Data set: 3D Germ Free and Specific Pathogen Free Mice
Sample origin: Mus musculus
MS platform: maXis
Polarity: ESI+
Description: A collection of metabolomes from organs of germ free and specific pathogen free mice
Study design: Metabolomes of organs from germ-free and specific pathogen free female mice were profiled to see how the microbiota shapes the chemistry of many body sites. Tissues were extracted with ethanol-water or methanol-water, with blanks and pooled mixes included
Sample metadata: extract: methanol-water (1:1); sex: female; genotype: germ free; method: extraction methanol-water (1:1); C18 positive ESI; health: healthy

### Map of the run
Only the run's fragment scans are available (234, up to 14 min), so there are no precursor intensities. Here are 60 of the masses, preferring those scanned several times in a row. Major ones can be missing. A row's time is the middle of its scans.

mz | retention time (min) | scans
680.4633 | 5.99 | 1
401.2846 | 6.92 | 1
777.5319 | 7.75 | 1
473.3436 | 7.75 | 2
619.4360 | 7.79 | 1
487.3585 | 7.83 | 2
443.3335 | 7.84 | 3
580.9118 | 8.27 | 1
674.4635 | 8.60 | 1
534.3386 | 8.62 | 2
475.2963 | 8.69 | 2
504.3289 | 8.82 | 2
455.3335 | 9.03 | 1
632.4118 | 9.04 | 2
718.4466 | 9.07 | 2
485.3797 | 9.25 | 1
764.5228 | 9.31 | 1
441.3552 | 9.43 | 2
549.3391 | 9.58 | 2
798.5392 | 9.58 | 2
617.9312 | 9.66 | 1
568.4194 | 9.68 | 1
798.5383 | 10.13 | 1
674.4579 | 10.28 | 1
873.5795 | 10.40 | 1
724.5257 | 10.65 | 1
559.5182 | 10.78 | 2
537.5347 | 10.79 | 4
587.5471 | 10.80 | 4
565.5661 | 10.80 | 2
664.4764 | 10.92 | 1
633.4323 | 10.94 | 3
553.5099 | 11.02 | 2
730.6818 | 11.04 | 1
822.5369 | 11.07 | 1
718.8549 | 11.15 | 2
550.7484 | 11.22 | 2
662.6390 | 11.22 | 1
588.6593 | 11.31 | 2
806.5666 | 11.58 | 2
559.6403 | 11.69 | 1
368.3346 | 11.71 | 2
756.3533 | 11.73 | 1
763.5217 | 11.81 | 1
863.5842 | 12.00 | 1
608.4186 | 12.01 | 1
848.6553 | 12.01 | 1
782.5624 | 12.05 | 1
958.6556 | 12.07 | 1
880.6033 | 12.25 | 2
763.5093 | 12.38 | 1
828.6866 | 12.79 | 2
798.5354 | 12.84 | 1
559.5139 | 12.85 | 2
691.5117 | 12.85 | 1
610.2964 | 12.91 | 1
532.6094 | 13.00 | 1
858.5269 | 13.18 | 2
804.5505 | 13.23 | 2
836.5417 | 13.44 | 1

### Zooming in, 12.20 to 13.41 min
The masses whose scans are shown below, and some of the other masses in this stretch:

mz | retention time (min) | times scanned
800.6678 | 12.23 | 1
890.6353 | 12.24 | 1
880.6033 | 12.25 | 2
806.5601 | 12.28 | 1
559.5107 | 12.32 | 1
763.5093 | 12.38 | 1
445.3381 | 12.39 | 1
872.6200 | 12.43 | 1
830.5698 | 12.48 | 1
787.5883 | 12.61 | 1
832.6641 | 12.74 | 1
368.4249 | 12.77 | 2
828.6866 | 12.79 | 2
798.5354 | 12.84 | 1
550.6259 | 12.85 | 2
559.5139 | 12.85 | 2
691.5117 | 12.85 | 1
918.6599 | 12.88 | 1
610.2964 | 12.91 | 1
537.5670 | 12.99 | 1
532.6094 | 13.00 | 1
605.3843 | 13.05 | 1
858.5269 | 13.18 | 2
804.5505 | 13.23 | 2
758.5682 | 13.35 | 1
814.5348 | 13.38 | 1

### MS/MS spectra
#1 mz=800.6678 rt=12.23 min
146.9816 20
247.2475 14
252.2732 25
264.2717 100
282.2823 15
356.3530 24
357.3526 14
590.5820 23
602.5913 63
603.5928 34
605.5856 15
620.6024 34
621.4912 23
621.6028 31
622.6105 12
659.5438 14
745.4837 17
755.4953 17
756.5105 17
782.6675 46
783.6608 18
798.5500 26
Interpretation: Mass differences fit C6H12O6 to 620.6024. No formula scored well. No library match.

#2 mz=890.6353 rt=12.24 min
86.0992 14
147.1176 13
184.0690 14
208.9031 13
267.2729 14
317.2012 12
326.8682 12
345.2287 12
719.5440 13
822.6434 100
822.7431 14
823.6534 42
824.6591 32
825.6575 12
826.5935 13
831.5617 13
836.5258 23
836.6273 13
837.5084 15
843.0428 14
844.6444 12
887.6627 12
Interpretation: Mass differences fit C3H9N to 831.5617. Fragments with one fitting formula: 147.1176 C11H15+. No formula scored well. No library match.

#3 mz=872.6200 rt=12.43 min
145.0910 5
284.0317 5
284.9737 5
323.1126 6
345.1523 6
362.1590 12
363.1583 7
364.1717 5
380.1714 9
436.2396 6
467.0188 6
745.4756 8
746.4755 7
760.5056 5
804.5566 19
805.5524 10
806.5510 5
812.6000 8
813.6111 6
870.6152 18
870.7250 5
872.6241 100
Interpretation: Mass differences fit C2H4O2 to 812.6000, C5H8 to 804.5566. No formula scored well. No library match.

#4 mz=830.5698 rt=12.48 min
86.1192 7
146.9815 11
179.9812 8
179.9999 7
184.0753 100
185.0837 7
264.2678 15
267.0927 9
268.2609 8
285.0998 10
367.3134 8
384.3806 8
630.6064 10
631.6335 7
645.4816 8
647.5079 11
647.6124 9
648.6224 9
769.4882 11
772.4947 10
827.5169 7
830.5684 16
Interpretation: C48H81NO8P+; most likely C48H80NO8P as [M+H]+. No structure assigned. (p = 0.77). Class: Glycerophospholipids.
Peaks:
- m/z 830.5684 precursor
- m/z 772.4947 C44H71NO8P+
- m/z 647.6124 C46H79O+
- m/z 645.4816 C36H70O7P+
- m/z 264.2678 C18H34N+
- m/z 184.0753 C12H10NO+

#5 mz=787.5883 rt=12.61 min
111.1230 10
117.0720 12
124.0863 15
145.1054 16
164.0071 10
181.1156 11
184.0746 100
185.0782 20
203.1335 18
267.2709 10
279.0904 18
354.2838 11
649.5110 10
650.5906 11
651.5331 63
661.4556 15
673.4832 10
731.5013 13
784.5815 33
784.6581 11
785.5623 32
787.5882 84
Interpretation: Fragments with one fitting formula: 124.0863 C6H10N3+. No formula scored well. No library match.

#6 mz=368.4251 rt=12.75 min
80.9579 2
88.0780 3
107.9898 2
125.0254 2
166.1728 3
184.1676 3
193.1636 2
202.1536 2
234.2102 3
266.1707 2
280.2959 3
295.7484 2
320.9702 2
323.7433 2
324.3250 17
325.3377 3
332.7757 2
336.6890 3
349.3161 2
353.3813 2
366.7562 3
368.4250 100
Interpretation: Tentative composition C25H54N+. A better scan would help confirm this.

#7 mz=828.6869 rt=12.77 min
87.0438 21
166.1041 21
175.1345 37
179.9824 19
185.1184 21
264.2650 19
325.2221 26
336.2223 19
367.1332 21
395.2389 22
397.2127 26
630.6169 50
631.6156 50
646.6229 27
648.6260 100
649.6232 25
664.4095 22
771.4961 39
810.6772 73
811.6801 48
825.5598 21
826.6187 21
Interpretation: Tentative composition C48H94NO9+. This spectrum alone may not be enough to confirm it.

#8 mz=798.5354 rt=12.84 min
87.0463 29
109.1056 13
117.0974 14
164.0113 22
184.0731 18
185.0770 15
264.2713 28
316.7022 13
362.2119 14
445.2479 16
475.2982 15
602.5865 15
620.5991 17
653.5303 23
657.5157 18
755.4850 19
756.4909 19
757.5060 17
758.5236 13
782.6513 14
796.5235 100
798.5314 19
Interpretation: Mass differences fit C3H6 to 756.4909, C2H8NO4P to 657.5157. No formula scored well. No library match.

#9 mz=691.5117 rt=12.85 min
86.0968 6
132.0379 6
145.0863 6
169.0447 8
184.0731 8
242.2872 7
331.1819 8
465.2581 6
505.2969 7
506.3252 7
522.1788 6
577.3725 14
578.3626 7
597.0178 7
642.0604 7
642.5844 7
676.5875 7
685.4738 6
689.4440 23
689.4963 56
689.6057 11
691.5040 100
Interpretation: Fragments with one fitting formula: 145.0863 C7H13O3+, 86.0968 C5H12N+. No formula scored well. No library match.

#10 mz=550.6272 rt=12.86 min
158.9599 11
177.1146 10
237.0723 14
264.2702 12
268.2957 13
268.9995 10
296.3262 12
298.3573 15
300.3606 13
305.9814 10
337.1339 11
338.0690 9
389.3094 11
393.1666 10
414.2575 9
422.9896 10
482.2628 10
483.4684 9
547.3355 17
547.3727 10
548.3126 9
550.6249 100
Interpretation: Tentative composition C38H80N+. Much of the strong signal is not assigned to this ion.

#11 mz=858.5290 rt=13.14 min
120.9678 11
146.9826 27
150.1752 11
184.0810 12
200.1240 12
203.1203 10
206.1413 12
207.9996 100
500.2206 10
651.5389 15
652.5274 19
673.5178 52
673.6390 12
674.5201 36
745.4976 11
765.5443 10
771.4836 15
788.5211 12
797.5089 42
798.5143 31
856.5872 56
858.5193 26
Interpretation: A weak lead: PS 40:6, C46H78NO10P, [M+Na]+. A better scan would help confirm this. (p = 0.60).
Peaks:
- m/z 858.5193 precursor
- m/z 797.5089 C45H75NaO8P+
- m/z 184.0810 C5H14NO6+
- m/z 146.9826 C2H5NaO4P+
- m/z 120.9678 C2H2O4P+

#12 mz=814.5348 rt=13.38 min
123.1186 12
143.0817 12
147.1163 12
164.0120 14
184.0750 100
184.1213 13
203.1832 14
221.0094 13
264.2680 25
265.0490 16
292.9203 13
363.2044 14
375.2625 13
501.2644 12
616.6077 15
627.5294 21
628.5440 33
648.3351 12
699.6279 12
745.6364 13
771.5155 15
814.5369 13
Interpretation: Tentative composition C45H78NNaO8P+. Another ion of the same compound would help confirm this. (p = 0.84).
Peaks:
- m/z 814.5369 precursor
- m/z 501.2644 C26H41NNaO5P+•
- m/z 375.2625 C18H41NaO4P+
- m/z 363.2044 C19H33NaO3P+
- m/z 265.0490 C16H9O4+
- m/z 264.2680 C18H34N+
- m/z 184.0750 C12H10NO+
- m/z 147.1163 C11H15+

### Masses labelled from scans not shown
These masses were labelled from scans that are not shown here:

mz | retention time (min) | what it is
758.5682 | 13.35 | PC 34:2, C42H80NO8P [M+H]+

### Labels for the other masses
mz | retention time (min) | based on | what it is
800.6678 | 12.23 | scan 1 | unassigned
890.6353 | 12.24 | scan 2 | unassigned
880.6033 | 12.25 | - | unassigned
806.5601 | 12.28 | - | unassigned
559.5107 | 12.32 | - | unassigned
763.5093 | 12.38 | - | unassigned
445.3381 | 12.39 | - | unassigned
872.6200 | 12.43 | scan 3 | unassigned
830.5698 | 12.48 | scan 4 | probably C48H80NO8P [M+H]+
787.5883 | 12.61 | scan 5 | unassigned
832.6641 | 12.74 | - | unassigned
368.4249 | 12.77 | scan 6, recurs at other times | tentatively C25H54N+ (perhaps background, or a peak's tail)
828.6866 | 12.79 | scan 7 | tentatively C48H94NO9+
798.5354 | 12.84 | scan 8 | unassigned
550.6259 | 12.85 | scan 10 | tentatively C38H80N+ (the spectrum may be mixed)
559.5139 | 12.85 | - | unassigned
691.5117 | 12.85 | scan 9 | unassigned
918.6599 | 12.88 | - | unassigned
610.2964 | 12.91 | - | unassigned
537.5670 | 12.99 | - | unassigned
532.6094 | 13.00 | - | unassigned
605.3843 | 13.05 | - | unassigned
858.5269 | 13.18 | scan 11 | tentatively PS 40:6, C46H78NO10P [M+Na]+
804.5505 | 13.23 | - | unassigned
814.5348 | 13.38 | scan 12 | tentatively C45H78NNaO8P+